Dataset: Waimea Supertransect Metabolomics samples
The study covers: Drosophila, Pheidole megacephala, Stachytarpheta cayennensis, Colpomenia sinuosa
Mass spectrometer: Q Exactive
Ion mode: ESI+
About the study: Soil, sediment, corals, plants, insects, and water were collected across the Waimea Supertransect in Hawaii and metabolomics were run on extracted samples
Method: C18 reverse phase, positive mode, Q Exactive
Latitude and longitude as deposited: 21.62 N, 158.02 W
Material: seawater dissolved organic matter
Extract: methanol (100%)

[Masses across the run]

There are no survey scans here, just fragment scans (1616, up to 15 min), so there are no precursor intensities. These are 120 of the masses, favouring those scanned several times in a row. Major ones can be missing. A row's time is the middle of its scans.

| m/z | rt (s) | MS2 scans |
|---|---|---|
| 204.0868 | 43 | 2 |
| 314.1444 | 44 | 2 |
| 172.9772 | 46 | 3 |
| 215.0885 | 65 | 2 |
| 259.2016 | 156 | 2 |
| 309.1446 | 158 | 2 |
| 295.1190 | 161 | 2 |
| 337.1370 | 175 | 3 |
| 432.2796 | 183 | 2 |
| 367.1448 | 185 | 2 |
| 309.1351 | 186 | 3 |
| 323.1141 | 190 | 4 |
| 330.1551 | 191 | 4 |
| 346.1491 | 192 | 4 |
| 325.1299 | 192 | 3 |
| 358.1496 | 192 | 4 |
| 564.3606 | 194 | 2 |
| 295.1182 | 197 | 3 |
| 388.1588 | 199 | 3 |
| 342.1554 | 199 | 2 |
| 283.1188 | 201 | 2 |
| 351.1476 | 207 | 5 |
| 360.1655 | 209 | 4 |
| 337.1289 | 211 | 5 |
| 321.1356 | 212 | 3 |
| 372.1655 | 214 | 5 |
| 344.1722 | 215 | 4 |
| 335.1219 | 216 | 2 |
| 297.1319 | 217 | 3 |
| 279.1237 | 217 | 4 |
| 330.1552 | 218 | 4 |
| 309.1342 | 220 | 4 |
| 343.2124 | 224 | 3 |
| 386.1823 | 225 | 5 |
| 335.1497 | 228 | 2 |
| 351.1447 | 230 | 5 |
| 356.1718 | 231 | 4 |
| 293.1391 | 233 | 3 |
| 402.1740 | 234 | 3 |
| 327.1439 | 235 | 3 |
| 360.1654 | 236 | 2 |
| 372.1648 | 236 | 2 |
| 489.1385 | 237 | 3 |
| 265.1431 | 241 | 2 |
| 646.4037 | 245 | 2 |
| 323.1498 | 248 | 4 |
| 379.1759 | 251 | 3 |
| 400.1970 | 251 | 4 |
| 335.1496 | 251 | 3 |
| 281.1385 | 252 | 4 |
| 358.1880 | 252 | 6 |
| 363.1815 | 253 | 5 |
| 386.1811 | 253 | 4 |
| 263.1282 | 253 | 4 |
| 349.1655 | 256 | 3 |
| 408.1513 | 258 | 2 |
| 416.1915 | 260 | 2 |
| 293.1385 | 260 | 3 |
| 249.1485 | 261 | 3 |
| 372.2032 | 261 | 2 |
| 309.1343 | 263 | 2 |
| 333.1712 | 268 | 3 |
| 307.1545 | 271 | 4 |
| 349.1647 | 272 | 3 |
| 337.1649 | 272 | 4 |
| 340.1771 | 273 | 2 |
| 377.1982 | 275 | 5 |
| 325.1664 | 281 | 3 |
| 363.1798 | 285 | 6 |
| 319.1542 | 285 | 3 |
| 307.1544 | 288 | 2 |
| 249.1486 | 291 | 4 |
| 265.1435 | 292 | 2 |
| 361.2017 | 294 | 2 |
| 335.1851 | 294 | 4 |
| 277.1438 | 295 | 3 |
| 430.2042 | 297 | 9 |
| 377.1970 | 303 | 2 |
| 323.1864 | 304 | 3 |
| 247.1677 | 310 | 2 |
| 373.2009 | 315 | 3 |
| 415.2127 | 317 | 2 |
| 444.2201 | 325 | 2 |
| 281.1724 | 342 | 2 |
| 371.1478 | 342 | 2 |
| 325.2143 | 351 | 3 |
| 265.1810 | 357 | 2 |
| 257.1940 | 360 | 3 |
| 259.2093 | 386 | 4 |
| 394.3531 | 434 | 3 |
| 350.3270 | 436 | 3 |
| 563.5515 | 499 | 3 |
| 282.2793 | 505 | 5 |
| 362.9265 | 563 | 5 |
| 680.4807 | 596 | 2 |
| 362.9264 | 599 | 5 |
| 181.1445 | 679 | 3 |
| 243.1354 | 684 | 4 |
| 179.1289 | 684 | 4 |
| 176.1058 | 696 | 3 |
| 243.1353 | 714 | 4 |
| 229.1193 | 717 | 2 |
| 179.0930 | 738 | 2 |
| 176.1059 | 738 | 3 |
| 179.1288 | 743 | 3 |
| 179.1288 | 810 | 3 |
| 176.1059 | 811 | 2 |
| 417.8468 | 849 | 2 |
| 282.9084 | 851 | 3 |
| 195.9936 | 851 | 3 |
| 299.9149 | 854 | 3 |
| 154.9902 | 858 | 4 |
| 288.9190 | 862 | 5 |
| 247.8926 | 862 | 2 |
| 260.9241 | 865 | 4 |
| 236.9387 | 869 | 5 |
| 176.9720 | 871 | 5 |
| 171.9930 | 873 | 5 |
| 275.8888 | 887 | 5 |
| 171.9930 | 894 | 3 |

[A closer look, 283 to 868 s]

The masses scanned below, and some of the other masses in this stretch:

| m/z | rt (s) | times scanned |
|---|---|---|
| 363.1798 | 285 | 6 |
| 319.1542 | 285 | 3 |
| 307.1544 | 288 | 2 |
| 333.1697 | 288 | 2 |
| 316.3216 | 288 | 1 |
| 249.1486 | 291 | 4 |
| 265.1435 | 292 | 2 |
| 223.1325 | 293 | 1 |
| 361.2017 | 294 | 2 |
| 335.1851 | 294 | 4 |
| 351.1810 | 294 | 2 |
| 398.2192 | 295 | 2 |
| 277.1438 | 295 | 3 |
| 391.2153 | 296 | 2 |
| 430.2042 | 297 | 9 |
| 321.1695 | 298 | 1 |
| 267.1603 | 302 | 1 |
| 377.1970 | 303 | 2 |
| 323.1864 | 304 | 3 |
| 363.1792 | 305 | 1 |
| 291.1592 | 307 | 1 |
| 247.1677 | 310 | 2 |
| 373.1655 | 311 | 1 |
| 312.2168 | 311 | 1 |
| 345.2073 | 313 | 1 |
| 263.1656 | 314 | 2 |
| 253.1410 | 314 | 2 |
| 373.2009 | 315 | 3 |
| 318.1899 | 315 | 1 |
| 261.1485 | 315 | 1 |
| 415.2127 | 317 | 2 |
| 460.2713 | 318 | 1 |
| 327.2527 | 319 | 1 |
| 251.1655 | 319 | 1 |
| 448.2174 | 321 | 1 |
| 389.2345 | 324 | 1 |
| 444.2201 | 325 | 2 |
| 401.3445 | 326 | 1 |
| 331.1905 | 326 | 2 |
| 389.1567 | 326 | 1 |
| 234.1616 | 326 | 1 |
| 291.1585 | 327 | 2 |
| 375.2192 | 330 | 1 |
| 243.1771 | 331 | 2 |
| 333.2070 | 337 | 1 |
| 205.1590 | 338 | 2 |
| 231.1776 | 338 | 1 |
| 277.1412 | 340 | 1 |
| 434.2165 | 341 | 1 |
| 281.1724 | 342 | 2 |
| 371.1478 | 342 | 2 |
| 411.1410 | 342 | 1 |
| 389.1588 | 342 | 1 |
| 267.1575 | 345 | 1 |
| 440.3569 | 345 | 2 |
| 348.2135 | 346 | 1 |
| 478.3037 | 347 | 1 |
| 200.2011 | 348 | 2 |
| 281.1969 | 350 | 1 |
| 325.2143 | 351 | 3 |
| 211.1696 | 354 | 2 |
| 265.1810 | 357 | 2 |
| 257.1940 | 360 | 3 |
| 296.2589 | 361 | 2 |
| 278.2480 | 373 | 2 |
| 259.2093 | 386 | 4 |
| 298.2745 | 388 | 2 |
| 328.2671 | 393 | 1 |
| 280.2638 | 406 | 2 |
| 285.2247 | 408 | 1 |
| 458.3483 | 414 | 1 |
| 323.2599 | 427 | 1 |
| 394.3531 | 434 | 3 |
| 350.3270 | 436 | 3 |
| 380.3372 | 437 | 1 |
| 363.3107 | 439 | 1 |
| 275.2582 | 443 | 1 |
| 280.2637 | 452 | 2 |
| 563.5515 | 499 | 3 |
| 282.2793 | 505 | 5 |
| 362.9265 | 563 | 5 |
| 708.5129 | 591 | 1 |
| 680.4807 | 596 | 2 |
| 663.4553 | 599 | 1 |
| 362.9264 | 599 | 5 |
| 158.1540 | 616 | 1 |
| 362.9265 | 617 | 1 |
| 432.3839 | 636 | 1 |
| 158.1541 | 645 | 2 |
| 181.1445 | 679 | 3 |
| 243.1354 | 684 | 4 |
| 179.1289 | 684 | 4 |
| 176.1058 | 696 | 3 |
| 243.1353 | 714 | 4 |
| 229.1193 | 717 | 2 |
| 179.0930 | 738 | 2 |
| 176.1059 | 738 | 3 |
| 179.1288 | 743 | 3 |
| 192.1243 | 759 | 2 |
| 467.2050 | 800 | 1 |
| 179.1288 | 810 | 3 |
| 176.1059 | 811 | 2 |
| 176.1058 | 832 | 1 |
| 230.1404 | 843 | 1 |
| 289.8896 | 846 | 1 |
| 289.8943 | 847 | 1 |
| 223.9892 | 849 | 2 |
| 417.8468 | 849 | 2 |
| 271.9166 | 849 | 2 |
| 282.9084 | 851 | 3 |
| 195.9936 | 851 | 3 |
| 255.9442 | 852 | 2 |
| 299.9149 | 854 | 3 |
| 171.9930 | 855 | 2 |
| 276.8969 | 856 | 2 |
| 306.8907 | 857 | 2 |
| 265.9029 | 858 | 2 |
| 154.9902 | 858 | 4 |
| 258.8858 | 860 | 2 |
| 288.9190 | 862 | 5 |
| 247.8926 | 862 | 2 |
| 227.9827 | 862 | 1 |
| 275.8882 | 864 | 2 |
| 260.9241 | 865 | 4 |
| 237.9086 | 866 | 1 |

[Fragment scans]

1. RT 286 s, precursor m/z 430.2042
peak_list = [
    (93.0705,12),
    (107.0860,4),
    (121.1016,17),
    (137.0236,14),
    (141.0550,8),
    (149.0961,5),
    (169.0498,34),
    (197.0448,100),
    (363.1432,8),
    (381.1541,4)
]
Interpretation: Likely calcium adduct ion: CaC15H38N2O7S+.

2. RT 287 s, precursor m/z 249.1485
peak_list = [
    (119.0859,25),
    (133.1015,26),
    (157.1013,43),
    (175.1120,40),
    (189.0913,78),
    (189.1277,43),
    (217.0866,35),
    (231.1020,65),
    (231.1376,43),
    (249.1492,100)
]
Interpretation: Likely formula C15H20O3 ([M+H]+, ion C15H21O3+).
Fragment ions:
m/z 119.0859 C9H11+
m/z 133.1015 C10H13+
m/z 157.1013 C12H13+ (C3H8O3 lost)
m/z 175.1120 C12H15O+ (C3H6O2 lost)
m/z 189.0913 C12H13O2+ (C3H8O lost)
m/z 189.1277 C13H17O+ (C2H4O2 lost)
m/z 249.1492 C15H21O3+ precursor

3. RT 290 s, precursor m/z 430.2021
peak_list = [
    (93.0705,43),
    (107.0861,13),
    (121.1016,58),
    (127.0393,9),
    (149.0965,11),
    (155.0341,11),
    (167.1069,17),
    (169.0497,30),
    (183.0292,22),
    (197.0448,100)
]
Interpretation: Fragments with one fitting formula: 121.1016 C9H13+, 107.0861 C8H11+, 93.0705 C7H9+. No confident formula. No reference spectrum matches.

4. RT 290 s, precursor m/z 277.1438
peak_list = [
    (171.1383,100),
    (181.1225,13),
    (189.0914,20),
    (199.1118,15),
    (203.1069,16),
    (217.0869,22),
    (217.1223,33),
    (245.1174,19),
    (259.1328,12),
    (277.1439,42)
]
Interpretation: The ion is C16H21O4+.
Fragment ions:
m/z 181.1225 C11H17O2+ (C5H4O2 lost)
m/z 189.0914 C12H13O2+ (C4H8O2 lost)
m/z 199.1118 C14H15O+ (C2H6O3 lost)
m/z 203.1069 C13H15O2+ (C3H6O2 lost)
m/z 217.0869 C13H13O3+ (C3H8O lost)
m/z 217.1223 C14H17O2+ (C2H4O2 lost)
m/z 245.1174 C15H17O3+ (CH4O lost)
m/z 259.1328 C16H19O3+ (H2O lost)
m/z 277.1439 C16H21O4+ precursor

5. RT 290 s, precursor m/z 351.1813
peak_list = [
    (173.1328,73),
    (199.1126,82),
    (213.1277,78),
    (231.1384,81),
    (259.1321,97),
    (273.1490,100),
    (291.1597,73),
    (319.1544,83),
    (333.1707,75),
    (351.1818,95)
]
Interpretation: Likely formula C19H26O6 ([M+H]+, ion C19H27O6+).
Fragment ions:
m/z 173.1328 C13H17+
m/z 199.1126 C14H15O+
m/z 213.1277 C15H17O+
m/z 231.1384 C15H19O2+
m/z 273.1490 C17H21O3+ (C2H6O3 lost)
m/z 291.1597 C17H23O4+ (C2H4O2 lost)
m/z 319.1544 C18H23O5+ (CH4O lost)
m/z 333.1707 C19H25O5+ (H2O lost)
m/z 351.1818 C19H27O6+ precursor

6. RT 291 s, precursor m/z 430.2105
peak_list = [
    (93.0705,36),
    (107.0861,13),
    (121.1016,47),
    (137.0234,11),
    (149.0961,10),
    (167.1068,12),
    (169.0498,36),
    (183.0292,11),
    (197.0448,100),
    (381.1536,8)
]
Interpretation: Fragments with one fitting formula: 121.1016 C9H13+, 107.0861 C8H11+, 93.0705 C7H9+. No confident formula. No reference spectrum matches.

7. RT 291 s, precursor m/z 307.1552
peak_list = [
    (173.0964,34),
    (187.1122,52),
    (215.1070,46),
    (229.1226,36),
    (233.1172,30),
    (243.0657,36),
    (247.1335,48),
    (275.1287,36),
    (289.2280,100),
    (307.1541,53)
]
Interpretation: The ion is C17H23O5+.
Fragment ions:
m/z 173.0964 C12H13O+
m/z 187.1122 C13H15O+
m/z 215.1070 C14H15O2+ (C3H8O3 lost)
m/z 229.1226 C15H17O2+ (C2H6O3 lost)
m/z 233.1172 C14H17O3+ (C3H6O2 lost)
m/z 247.1335 C15H19O3+ (C2H4O2 lost)
m/z 275.1287 C16H19O4+ (CH4O lost)
m/z 307.1541 C17H23O5+ precursor

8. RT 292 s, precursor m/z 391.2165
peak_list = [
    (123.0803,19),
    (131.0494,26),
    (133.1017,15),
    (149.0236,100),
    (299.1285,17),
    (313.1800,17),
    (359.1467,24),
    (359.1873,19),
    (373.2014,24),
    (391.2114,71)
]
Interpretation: Fragments with one fitting formula: 133.1017 C10H13+. No confident formula. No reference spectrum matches.

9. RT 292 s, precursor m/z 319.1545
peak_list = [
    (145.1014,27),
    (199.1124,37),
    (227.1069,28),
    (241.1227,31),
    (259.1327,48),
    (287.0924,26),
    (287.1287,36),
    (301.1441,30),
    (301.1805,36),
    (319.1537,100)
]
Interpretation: The ion is C18H23O5+.
Fragment ions:
m/z 145.1014 C11H13+
m/z 199.1124 C14H15O+
m/z 227.1069 C15H15O2+ (C3H8O3 lost)
m/z 241.1227 C16H17O2+ (C2H6O3 lost)
m/z 287.1287 C17H19O4+ (CH4O lost)
m/z 301.1441 C18H21O4+ (H2O lost)
m/z 319.1537 C18H23O5+ precursor

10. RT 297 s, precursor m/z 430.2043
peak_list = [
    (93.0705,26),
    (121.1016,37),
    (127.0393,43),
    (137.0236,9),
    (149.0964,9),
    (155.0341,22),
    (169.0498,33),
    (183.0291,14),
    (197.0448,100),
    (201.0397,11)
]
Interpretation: Fragments with one fitting formula: 121.1016 C9H13+, 93.0705 C7H9+. No confident formula. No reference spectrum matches.

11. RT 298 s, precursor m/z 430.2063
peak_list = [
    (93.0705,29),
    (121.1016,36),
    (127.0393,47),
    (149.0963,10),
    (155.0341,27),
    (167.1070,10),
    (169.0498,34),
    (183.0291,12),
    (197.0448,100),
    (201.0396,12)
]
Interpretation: Ion formula probably C20H32NO9+. This scan alone may not settle the call.
Fragment ions:
m/z 93.0705 C7H9+
m/z 121.1016 C9H13+
m/z 127.0393 C6H7O3+
m/z 149.0963 C10H13O+
m/z 155.0341 C7H7O4+
m/z 167.1070 C10H15O2+
m/z 169.0498 C8H9O4+
m/z 183.0291 C8H7O5+
m/z 197.0448 C9H9O5+
m/z 201.0396 C8H9O6+

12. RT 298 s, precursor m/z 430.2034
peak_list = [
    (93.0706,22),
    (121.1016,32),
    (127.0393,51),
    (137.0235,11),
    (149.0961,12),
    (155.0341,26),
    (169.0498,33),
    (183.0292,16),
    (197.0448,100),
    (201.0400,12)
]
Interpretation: Fragments with one fitting formula: 121.1016 C9H13+, 93.0706 C7H9+. No confident formula. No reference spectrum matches.

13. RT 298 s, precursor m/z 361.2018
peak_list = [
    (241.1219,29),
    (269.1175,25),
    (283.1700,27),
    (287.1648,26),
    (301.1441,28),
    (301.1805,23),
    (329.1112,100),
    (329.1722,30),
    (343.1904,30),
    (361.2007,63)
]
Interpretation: The ion is C21H29O5+.
Fragment ions:
m/z 283.1700 C19H23O2+ (C2H6O3 lost)
m/z 287.1648 C18H23O3+ (C3H6O2 lost)
m/z 301.1441 C18H21O4+ (C3H8O lost)
m/z 301.1805 C19H25O3+ (C2H4O2 lost)
m/z 343.1904 C21H27O4+ (H2O lost)
m/z 361.2007 C21H29O5+ precursor

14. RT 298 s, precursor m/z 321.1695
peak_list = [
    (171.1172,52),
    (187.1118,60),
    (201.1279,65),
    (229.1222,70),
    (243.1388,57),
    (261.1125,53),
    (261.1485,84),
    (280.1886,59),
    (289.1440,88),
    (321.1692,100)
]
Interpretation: Likely formula C18H24O5 ([M+H]+, ion C18H25O5+).
Fragment ions:
m/z 171.1172 C13H15+
m/z 187.1118 C13H15O+
m/z 201.1279 C14H17O+
m/z 243.1388 C16H19O2+ (C2H6O3 lost)
m/z 261.1125 C15H17O4+ (C3H8O lost)
m/z 261.1485 C16H21O3+ (C2H4O2 lost)
m/z 289.1440 C17H21O4+ (CH4O lost)
m/z 321.1692 C18H25O5+ precursor

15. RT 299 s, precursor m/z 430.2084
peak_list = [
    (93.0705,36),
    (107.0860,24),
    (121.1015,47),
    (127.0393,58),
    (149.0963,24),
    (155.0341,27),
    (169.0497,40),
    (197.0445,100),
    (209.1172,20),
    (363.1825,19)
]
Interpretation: Likely formula C20H28O9 ([M+NH4]+, ion C20H32NO9+).
Fragment ions:
m/z 93.0705 C7H9+
m/z 107.0860 C8H11+
m/z 121.1015 C9H13+
m/z 127.0393 C6H7O3+
m/z 149.0963 C10H13O+
m/z 155.0341 C7H7O4+
m/z 169.0497 C8H9O4+
m/z 197.0445 C9H9O5+
m/z 209.1172 C12H17O3+

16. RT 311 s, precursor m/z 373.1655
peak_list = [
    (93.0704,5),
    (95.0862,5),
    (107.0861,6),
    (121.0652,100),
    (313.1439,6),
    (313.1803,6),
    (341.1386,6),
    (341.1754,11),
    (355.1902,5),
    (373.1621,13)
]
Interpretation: Ion formula probably C21H25O6+. The call may need more than this one scan.
Fragment ions:
m/z 93.0704 C7H9+
m/z 95.0862 C7H11+
m/z 107.0861 C8H11+
m/z 121.0652 C8H9O+
m/z 313.1439 C19H21O4+ (C2H4O2 lost)
m/z 341.1386 C20H21O5+ (CH4O lost)
m/z 373.1621 C21H25O6+ precursor

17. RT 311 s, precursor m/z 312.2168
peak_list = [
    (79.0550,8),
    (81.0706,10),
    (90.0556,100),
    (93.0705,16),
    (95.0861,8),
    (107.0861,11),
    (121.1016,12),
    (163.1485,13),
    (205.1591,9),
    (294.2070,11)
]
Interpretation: Likely formula C17H29NO4 ([M+H]+, ion C17H30NO4+). Class: Carboxylic acids and derivatives.
Fragment ions:
m/z 79.0550 C6H7+
m/z 81.0706 C6H9+
m/z 90.0556 C3H8NO2+
m/z 93.0705 C7H9+
m/z 95.0861 C7H11+
m/z 107.0861 C8H11+
m/z 121.1016 C9H13+
m/z 163.1485 C12H19+
m/z 205.1591 C14H21O+
m/z 294.2070 C17H28NO3+ (H2O lost)

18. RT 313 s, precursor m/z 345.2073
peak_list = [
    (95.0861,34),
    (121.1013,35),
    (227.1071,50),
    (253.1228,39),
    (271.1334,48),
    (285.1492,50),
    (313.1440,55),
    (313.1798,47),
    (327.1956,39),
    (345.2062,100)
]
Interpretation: Ion formula probably C21H29O4+.
Fragment ions:
m/z 95.0861 C7H11+
m/z 121.1013 C9H13+
m/z 227.1071 C15H15O2+
m/z 271.1334 C17H19O3+ (C4H10O lost)
m/z 285.1492 C18H21O3+ (C3H8O lost)
m/z 313.1798 C20H25O3+ (CH4O lost)
m/z 327.1956 C21H27O3+ (H2O lost)
m/z 345.2062 C21H29O4+ precursor

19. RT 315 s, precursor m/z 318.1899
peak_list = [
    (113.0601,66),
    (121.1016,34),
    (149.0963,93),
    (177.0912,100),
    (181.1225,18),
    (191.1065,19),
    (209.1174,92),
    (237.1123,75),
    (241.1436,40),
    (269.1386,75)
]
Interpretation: Likely formula C15H24O6 ([M+NH4]+, ion C15H28NO6+).
Fragment ions:
m/z 113.0601 C6H9O2+
m/z 121.1016 C9H13+
m/z 149.0963 C10H13O+
m/z 181.1225 C11H17O2+
m/z 191.1065 C12H15O2+
m/z 209.1174 C12H17O3+
m/z 237.1123 C13H17O4+
m/z 241.1436 C13H21O4+ (C2H7NO2 lost)
m/z 269.1386 C14H21O5+

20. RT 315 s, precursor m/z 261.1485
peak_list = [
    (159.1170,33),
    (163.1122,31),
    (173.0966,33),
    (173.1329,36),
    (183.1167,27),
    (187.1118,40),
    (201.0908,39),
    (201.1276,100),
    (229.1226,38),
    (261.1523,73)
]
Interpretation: Mass differences fit CH4O to 229.1226, C2H4O2 to 201.1276. Fragments with one fitting formula: 173.1329 C13H17+, 159.1170 C12H15+. No confident formula. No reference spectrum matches.

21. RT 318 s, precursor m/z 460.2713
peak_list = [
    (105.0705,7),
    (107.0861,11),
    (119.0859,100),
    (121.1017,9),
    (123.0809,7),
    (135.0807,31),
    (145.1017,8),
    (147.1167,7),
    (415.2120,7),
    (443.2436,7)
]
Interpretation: Ion formula probably C26H38NO6+. This scan alone may not settle the call.
Fragment ions:
m/z 105.0705 C8H9+
m/z 107.0861 C8H11+
m/z 119.0859 C9H11+
m/z 121.1017 C9H13+
m/z 123.0809 C8H11O+
m/z 135.0807 C9H11O+
m/z 145.1017 C11H13+
m/z 147.1167 C11H15+
m/z 415.2120 C24H31O6+ (C2H7N lost)
m/z 443.2436 C26H35O6+ (NH3 lost)

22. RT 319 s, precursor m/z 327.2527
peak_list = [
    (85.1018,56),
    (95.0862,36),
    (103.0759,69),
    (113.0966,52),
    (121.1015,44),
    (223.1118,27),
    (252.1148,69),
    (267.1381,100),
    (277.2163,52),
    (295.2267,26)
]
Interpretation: Likely formula C19H34O4 ([M+H]+, ion C19H35O4+).
Fragment ions:
m/z 85.1018 C6H13+
m/z 95.0862 C7H11+
m/z 103.0759 C5H11O2+
m/z 113.0966 C7H13O+
m/z 121.1015 C9H13+
m/z 277.2163 C18H29O2+
m/z 295.2267 C18H31O3+ (CH4O lost)

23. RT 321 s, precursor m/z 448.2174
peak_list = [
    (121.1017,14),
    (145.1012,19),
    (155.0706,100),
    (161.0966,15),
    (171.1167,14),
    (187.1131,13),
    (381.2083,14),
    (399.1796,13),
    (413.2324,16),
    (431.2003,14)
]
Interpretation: Fragments with one fitting formula: 145.1012 C11H13+, 121.1017 C9H13+. No confident formula. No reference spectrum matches.

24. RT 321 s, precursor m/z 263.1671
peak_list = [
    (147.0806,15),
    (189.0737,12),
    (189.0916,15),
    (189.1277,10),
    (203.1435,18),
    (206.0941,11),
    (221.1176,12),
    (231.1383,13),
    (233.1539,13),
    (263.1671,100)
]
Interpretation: No confident formula. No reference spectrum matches.

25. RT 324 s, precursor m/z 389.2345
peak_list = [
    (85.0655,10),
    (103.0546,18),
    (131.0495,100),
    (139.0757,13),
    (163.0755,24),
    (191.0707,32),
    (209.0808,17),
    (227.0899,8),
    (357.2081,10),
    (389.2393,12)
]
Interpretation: Ion formula probably C23H33O5+. This scan alone may not settle the call.
Fragment ions:
m/z 85.0655 C5H9O+
m/z 103.0546 C8H7+
m/z 131.0495 C9H7O+
m/z 139.0757 C8H11O2+
m/z 163.0755 C10H11O2+
m/z 191.0707 C11H11O3+
m/z 209.0808 C11H13O4+
m/z 357.2081 C22H29O4+ (CH4O lost)

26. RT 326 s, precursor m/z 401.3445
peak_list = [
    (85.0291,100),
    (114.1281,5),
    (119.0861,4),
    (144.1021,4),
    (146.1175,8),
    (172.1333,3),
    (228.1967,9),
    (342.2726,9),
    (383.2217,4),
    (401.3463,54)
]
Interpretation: Fragments with one fitting formula: 114.1281 C7H16N+, 85.0291 C4H5O2+. No confident formula. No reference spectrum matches.

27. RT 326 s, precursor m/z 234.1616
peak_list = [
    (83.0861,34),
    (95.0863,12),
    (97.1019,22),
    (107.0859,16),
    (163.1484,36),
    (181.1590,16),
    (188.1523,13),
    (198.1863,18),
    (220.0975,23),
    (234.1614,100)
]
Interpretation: Mass differences fit HCl to 198.1863. Fragments with one fitting formula: 163.1484 C12H19+, 107.0859 C8H11+, 97.1019 C7H13+, 95.0863 C7H11+, 83.0861 C6H11+. No confident formula. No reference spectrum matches.

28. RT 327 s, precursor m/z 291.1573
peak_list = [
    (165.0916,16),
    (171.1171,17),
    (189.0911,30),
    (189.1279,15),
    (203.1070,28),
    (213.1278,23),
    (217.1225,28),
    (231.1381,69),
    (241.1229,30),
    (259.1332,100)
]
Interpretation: Likely formula C17H22O4 ([M+H]+, ion C17H23O4+).
Candidates for C17H22O4 [M+H]+, with the chance of each:
COC(=O)CCC(C)=CCC1=C(C)C(=O)C(C)=C(C)C1=O 25%
CC(=CCCC(=O)O)CCC1=C(C)C(=O)C(C)=C(C)C1=O 5%
COC(=O)C1CCC(C2=C(C)C(=O)C(C)=C(C)C2=O)CC1 4%
other 66%
Fragment ions:
m/z 165.0916 C10H13O2+
m/z 171.1171 C13H15+
m/z 189.0911 C12H13O2+
m/z 189.1279 C13H17O+
m/z 203.1070 C13H15O2+ (C4H8O2 lost)
m/z 213.1278 C15H17O+ (C2H6O3 lost)
m/z 217.1225 C14H17O2+ (C3H6O2 lost)
m/z 231.1381 C15H19O2+ (C2H4O2 lost)
m/z 241.1229 C16H17O2+
m/z 259.1332 C16H19O3+ (CH4O lost)

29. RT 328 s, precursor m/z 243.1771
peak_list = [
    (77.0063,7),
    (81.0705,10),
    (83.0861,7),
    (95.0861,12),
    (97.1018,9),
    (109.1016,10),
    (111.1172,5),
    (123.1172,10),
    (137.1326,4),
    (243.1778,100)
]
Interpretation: Likely formula C14H26OS ([M+H]+, ion C14H27OS+).
Fragment ions:
m/z 77.0063 C2H5OS+
m/z 81.0705 C6H9+
m/z 83.0861 C6H11+
m/z 95.0861 C7H11+
m/z 97.1018 C7H13+
m/z 109.1016 C8H13+
m/z 111.1172 C8H15+
m/z 123.1172 C9H15+
m/z 137.1326 C10H17+
m/z 243.1778 C14H27OS+ precursor

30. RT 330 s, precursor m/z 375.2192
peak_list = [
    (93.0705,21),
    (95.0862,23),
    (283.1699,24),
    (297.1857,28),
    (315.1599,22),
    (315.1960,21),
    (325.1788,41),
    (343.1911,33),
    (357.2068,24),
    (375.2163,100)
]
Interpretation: The ion is C22H31O5+.
Fragment ions:
m/z 93.0705 C7H9+
m/z 95.0862 C7H11+
m/z 283.1699 C19H23O2+ (C3H8O3 lost)
m/z 297.1857 C20H25O2+ (C2H6O3 lost)
m/z 315.1599 C19H23O4+ (C3H8O lost)
m/z 315.1960 C20H27O3+ (C2H4O2 lost)
m/z 343.1911 C21H27O4+ (CH4O lost)
m/z 357.2068 C22H29O4+ (H2O lost)
m/z 375.2163 C22H31O5+ precursor

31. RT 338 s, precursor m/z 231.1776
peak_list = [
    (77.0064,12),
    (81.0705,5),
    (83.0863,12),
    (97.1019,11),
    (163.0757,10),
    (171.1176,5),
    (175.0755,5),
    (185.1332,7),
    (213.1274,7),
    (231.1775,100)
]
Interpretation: The ion is C13H27OS+. This scan alone may not settle the call.

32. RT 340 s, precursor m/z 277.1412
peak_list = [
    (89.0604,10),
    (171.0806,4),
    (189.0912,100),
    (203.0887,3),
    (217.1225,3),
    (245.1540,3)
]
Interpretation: Fragments with one fitting formula: 89.0604 C4H9O2+. No confident formula. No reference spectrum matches.

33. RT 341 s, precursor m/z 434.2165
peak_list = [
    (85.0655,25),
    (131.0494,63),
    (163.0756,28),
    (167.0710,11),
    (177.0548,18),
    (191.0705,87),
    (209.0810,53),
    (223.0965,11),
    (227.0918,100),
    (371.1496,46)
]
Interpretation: Candidate ion formulas, none certain: C23H32NO7+ 0.66. Assuming C23H32NO7+: assigned product ions: 371.1496 C21H23O6+, 227.0918 C11H15O5+, 223.0965 C12H15O4+, 209.0810 C11H13O4+, 191.0705 C11H11O3+, 177.0548 C10H9O3+, 167.0710 C9H11O3+, 163.0756 C10H11O2+, 131.0494 C9H7O+, 85.0655 C5H9O+. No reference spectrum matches.

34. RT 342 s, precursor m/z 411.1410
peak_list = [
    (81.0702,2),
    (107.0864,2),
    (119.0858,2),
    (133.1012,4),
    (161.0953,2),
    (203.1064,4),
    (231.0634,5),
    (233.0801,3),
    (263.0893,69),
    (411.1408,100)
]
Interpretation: Likely formula C21H24O7 ([M+Na]+, ion C21H24NaO7+).
Fragment ions:
m/z 133.1012 C10H13+
m/z 231.0634 C11H12NaO4+
m/z 263.0893 C12H16NaO5+
m/z 411.1408 C21H24NaO7+ precursor

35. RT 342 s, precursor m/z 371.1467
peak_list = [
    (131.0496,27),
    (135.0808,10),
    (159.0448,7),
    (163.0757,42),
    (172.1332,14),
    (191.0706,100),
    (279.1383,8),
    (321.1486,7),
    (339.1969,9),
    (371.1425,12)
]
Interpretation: Ion formula probably C21H23O6+. This scan alone may not settle the call.
Fragment ions:
m/z 131.0496 C9H7O+
m/z 135.0808 C9H11O+
m/z 159.0448 C10H7O2+
m/z 163.0757 C10H11O2+
m/z 191.0706 C11H11O3+
m/z 279.1383 C19H19O2+ (C2H4O4 lost)

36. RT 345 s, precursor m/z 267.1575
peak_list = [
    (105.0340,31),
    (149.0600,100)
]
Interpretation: Tentatively 2-(2-butoxyethoxy)ethyl benzoate, CCCCOCCOCCOC(=O)c1ccccc1 (C15H22O4, [M+H]+). Class: Benzene and substituted derivatives.
Candidates for C15H22O4 [M+H]+, with the chance of each:
2-(2-butoxyethoxy)ethyl benzoate, CCCCOCCOCCOC(=O)c1ccccc1 70%
other 30%
Fragment ions:
m/z 105.0340 C7H5O+
m/z 149.0600 C9H9O2+

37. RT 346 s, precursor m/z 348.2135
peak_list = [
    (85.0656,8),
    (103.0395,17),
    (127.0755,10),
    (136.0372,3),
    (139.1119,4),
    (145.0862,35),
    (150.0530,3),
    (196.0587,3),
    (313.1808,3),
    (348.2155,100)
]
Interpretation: Fragments with one fitting formula: 103.0395 C4H7O3+, 85.0656 C5H9O+. No confident formula. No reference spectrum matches.

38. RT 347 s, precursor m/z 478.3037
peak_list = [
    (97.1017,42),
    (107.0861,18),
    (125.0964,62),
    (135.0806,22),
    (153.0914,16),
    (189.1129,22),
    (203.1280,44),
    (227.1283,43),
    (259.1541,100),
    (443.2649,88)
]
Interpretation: Ion formula probably C23H44NO9+.
Fragment ions:
m/z 97.1017 C7H13+
m/z 107.0861 C8H11+
m/z 125.0964 C8H13O+
m/z 135.0806 C9H11O+
m/z 153.0914 C9H13O2+
m/z 189.1129 C9H17O4+
m/z 203.1280 C10H19O4+
m/z 227.1283 C12H19O4+
m/z 259.1541 C13H23O5+
m/z 443.2649 C23H39O8+ (H2O + NH3 lost)

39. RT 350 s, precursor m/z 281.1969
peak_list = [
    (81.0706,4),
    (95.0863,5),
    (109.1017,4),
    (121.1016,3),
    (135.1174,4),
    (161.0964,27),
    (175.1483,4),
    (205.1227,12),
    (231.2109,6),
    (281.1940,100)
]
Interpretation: Fragments with one fitting formula: 81.0706 C6H9+. Candidate ion formulas, none certain: C14H25N4O2+ 0.39. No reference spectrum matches.

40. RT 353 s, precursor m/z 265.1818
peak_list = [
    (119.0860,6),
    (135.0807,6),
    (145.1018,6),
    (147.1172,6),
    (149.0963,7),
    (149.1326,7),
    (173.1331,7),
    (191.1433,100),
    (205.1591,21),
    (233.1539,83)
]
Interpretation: Likely formula C16H24O3 ([M+H]+, ion C16H25O3+).
Fragment ions:
m/z 119.0860 C9H11+
m/z 135.0807 C9H11O+
m/z 145.1018 C11H13+
m/z 147.1172 C11H15+
m/z 149.0963 C10H13O+
m/z 149.1326 C11H17+
m/z 173.1331 C13H17+ (C3H8O3 lost)
m/z 191.1433 C13H19O+ (C3H6O2 lost)
m/z 205.1591 C14H21O+ (C2H4O2 lost)
m/z 233.1539 C15H21O2+ (CH4O lost)

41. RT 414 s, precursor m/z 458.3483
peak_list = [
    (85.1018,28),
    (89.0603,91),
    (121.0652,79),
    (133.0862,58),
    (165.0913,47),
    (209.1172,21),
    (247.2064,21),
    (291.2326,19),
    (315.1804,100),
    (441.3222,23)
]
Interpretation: Likely formula C25H44O6 ([M+NH4]+, ion C25H48NO6+).
Candidates for C25H44O6 [M+NH4]+, with the chance of each:
CCCCCCC(C)(C)c1ccc(OCCOCCOCCOCCOCCO)cc1 28%
CCCCCCCCCc1ccc(OCCOCCOCCOCCOCCO)cc1 14%
other 58%
Fragment ions:
m/z 85.1018 C6H13+
m/z 121.0652 C8H9O+
m/z 165.0913 C10H13O2+
m/z 209.1172 C12H17O3+
m/z 247.2064 C17H27O+
m/z 315.1804 C16H27O6+
m/z 441.3222 C25H45O6+ (NH3 lost)

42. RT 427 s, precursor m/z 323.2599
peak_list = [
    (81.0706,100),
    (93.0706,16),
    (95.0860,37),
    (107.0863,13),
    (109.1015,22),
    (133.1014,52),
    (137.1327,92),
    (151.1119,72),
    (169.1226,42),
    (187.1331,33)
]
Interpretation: Likely formula C20H34O3 ([M+H]+, ion C20H35O3+).
Fragment ions:
m/z 81.0706 C6H9+
m/z 93.0706 C7H9+
m/z 95.0860 C7H11+
m/z 107.0863 C8H11+
m/z 109.1015 C8H13+
m/z 133.1014 C10H13+
m/z 137.1327 C10H17+
m/z 151.1119 C10H15O+
m/z 169.1226 C10H17O2+
m/z 187.1331 C10H19O3+

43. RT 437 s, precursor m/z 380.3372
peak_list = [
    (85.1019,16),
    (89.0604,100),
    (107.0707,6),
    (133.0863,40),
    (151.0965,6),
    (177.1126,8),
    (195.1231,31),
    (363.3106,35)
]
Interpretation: [M+NH4]+ of C20H42O5; probably 3,6,9,12-Tetraoxatetracosan-1-ol, CCCCCCCCCCCCOCCOCCOCCOCCO or a near isomer. Class: Organooxygen compounds.
Fragment ions:
m/z 85.1019 C6H13+
m/z 107.0707 C4H11O3+
m/z 151.0965 C6H15O4+
m/z 195.1231 C8H19O5+
m/z 363.3106 C20H43O5+ (NH3 lost)

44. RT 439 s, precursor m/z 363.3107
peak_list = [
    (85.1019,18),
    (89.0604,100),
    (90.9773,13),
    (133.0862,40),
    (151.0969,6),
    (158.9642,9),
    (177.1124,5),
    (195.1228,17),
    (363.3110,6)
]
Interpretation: Comes out with scan 43, and together they fit one molecule, C20H42O5, as [M+NH4]+ there and [M+H]+ here. [M+H]+ of C20H42O5; a weak lead is 3,6,9,12-Tetraoxatetracosan-1-ol, CCCCCCCCCCCCOCCOCCOCCOCCO or something close to it.
Candidates for C20H42O5 [M+H]+, with the chance of each:
3,6,9,12-Tetraoxatetracosan-1-ol, CCCCCCCCCCCCOCCOCCOCCOCCO 29%
2-[2-[2-[2-(3-methylundecoxy)ethoxy]ethoxy]ethoxy]ethanol, CCCCCCCCC(C)CCOCCOCCOCCOCCO 3%
other 68%
Fragment ions:
m/z 85.1019 C6H13+
m/z 151.0969 C6H15O4+
m/z 195.1228 C8H19O5+
m/z 363.3110 C20H43O5+ precursor

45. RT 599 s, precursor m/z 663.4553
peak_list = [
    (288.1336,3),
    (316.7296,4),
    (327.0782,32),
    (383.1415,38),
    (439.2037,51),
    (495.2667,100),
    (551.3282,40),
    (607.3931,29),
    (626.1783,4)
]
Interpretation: Likely Tris(2,4-di-tert-butylphenyl)phosphate, CC(C)(C)c1ccc(OP(=O)(Oc2ccc(C(C)(C)C)cc2C(C)(C)C)Oc2ccc(C(C)(C)C)cc2C(C)(C)C)c(C(C)(C)C)c1 (C42H63O4P, [M+H]+).
Candidates for C42H63O4P [M+H]+, with the chance of each:
Tris(2,4-di-tert-butylphenyl)phosphate, CC(C)(C)c1ccc(OP(=O)(Oc2ccc(C(C)(C)C)cc2C(C)(C)C)Oc2ccc(C(C)(C)C)cc2C(C)(C)C)c(C(C)(C)C)c1 77%
tris(3,5-ditert-butylphenyl) phosphate, CC(C)(C)c1cc(OP(=O)(Oc2cc(C(C)(C)C)cc(C(C)(C)C)c2)Oc2cc(C(C)(C)C)cc(C(C)(C)C)c2)cc(C(C)(C)C)c1 4%
other 19%
Fragment ions:
m/z 327.0782 C18H16O4P+
m/z 383.1415 C22H24O4P+
m/z 439.2037 C26H32O4P+
m/z 495.2667 C30H40O4P+
m/z 551.3282 C34H48O4P+
m/z 607.3931 C38H56O4P+ (C4H8 lost)

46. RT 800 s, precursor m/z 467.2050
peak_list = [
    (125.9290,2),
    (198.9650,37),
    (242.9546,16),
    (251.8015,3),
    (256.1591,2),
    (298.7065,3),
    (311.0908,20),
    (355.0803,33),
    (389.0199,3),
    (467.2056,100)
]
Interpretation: Candidate ion formulas, none certain: C20H36O10P+ 0.17. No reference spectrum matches.

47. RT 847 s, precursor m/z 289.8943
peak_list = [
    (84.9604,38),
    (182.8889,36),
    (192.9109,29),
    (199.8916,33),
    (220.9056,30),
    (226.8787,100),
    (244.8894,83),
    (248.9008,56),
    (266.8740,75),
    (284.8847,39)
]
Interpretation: Reads as inorganic or metal-containing ion.

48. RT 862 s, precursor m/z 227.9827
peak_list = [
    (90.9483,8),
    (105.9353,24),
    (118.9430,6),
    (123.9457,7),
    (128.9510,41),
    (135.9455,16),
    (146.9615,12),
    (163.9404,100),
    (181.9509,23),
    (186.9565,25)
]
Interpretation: Reads as inorganic or metal-containing ion.

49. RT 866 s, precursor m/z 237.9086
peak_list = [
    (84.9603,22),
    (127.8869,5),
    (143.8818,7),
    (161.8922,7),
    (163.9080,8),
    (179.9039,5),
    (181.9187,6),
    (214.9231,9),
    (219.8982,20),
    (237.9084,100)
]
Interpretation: Reads as inorganic or metal-containing ion.

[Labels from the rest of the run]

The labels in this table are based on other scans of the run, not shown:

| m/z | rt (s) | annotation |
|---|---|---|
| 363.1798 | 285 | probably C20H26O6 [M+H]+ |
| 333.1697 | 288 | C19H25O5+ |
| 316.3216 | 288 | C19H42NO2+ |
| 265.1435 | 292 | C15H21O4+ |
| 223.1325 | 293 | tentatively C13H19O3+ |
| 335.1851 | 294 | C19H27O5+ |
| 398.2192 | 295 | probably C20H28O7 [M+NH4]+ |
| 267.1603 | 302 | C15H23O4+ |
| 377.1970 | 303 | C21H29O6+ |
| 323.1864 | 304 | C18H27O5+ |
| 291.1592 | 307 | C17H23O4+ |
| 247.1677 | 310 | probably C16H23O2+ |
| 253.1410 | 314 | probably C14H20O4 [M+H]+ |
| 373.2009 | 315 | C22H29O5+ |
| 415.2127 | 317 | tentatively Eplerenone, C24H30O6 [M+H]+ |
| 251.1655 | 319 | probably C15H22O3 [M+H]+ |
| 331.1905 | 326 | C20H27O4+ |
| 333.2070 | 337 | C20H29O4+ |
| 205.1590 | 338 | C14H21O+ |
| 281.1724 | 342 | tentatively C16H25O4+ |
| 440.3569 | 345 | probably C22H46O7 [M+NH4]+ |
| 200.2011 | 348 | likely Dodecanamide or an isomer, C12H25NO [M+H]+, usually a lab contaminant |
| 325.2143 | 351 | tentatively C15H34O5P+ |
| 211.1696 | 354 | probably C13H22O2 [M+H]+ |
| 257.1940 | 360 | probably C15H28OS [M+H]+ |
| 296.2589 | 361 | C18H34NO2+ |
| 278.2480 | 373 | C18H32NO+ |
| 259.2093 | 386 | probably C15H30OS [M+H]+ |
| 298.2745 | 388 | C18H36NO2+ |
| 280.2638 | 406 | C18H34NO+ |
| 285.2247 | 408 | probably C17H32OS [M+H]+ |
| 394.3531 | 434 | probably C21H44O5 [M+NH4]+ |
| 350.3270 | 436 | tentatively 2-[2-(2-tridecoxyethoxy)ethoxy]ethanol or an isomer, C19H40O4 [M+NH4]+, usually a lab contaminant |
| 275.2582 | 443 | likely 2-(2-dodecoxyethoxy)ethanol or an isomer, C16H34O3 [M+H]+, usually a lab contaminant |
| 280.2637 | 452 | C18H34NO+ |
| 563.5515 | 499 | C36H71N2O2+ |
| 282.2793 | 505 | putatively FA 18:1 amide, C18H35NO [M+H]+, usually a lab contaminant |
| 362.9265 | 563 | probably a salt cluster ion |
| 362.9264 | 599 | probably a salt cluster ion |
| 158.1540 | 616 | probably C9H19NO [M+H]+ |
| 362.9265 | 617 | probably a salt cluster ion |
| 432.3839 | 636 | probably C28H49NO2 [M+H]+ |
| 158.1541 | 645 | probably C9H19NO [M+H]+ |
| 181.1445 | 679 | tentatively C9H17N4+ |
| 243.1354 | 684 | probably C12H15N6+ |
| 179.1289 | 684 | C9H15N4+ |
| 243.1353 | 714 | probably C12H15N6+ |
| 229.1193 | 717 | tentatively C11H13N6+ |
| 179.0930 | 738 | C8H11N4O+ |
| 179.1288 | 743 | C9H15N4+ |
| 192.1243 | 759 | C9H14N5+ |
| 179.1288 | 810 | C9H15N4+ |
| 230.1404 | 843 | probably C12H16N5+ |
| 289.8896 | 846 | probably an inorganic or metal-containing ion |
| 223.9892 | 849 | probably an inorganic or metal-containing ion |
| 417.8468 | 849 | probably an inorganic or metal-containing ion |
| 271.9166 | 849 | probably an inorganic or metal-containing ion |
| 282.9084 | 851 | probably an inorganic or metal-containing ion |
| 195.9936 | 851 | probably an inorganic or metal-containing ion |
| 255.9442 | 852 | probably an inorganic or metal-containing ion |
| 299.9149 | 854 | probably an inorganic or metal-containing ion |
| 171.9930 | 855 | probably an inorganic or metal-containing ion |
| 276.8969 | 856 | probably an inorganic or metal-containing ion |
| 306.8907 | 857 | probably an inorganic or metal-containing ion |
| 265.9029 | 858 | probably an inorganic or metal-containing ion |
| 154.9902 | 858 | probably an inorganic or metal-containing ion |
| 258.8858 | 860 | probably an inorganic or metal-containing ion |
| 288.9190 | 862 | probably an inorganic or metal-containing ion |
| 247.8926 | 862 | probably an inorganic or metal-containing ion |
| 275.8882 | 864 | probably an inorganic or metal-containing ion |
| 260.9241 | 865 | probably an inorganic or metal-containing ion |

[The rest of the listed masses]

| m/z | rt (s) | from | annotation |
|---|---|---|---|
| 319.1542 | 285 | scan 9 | C18H23O5+ |
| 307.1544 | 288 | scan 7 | C17H23O5+ |
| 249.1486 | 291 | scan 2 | probably C15H20O3 [M+H]+ |
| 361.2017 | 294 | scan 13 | C21H29O5+ |
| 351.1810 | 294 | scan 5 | probably C19H26O6 [M+H]+ |
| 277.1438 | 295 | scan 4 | C16H21O4+ |
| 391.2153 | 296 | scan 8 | unknown |
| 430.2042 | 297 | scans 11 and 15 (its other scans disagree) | probably C20H28O9 [M+NH4]+ |
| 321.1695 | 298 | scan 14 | probably C18H24O5 [M+H]+ |
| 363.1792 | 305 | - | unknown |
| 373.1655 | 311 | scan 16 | tentatively C21H25O6+ |
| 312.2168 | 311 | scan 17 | probably C17H29NO4 [M+H]+ |
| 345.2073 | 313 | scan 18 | tentatively C21H29O4+ |
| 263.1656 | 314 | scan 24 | unknown |
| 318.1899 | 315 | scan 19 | probably C15H24O6 [M+NH4]+ |
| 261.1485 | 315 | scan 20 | unknown |
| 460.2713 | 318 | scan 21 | tentatively C26H38NO6+ |
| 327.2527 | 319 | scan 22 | probably C19H34O4 [M+H]+ |
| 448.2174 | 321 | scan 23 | unknown |
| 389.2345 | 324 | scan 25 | tentatively C23H33O5+ |
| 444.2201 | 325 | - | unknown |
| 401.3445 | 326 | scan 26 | unknown |
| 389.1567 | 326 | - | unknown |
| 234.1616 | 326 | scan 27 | unknown |
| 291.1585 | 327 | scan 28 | probably C17H22O4 [M+H]+ |
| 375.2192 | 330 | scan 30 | C22H31O5+ |
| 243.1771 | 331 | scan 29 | probably C14H26OS [M+H]+ |
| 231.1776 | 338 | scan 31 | probably C13H27OS+ |
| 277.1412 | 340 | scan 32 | unknown |
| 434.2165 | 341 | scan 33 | unknown |
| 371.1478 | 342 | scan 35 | tentatively C21H23O6+ |
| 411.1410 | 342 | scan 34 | probably C21H24O7 [M+Na]+ |
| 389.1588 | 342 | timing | probably [M+H]+ of the molecule that gives 411.1410 (C21H24O7) |
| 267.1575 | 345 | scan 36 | tentatively 2-(2-butoxyethoxy)ethyl benzoate, C15H22O4 [M+H]+, usually a lab contaminant |
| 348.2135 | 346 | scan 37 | unknown |
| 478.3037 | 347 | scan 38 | tentatively C23H44NO9+ |
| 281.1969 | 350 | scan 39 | unknown |
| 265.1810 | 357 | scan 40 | probably C16H24O3 [M+H]+ |
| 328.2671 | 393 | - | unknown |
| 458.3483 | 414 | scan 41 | probably C25H44O6 [M+NH4]+ |
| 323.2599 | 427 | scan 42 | probably C20H34O3 [M+H]+ |
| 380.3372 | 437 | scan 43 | likely 3,6,9,12-Tetraoxatetracosan-1-ol or an isomer, C20H42O5 [M+NH4]+, usually a lab contaminant |
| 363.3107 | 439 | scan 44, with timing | probably [M+H]+ of the molecule that gives 380.3372 (likely 3,6,9,12-Tetraoxatetracosan-1-ol or an isomer), usually a lab contaminant |
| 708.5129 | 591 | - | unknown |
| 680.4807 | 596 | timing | probably [M+NH4]+ of the molecule that gives 663.4553 (likely Tris(2,4-di-tert-butylphenyl)phosphate), usually a lab contaminant |
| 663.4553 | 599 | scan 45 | likely Tris(2,4-di-tert-butylphenyl)phosphate, C42H63O4P [M+H]+, usually a lab contaminant |
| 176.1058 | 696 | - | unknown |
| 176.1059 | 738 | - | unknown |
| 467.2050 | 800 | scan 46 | unknown |
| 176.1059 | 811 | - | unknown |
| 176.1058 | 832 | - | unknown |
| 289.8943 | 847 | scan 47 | probably an inorganic or metal-containing ion |
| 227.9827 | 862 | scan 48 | probably an inorganic or metal-containing ion |
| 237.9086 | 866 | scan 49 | probably an inorganic or metal-containing ion |

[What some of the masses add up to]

- At 342 s, 2 masses probably come from one molecule, C21H24O7: 411.1410 [M+Na]+ and 389.1588 [M+H]+.
- At 437 s, 2 masses probably come from one molecule, likely 3,6,9,12-Tetraoxatetracosan-1-ol or an isomer (C20H42O5), usually a lab contaminant: 380.3372 [M+NH4]+ and 363.3107 [M+H]+.
- At 599 s, 2 masses probably come from one molecule, likely Tris(2,4-di-tert-butylphenyl)phosphate (C42H63O4P), usually a lab contaminant: 663.4553 [M+H]+ and 680.4807 [M+NH4]+.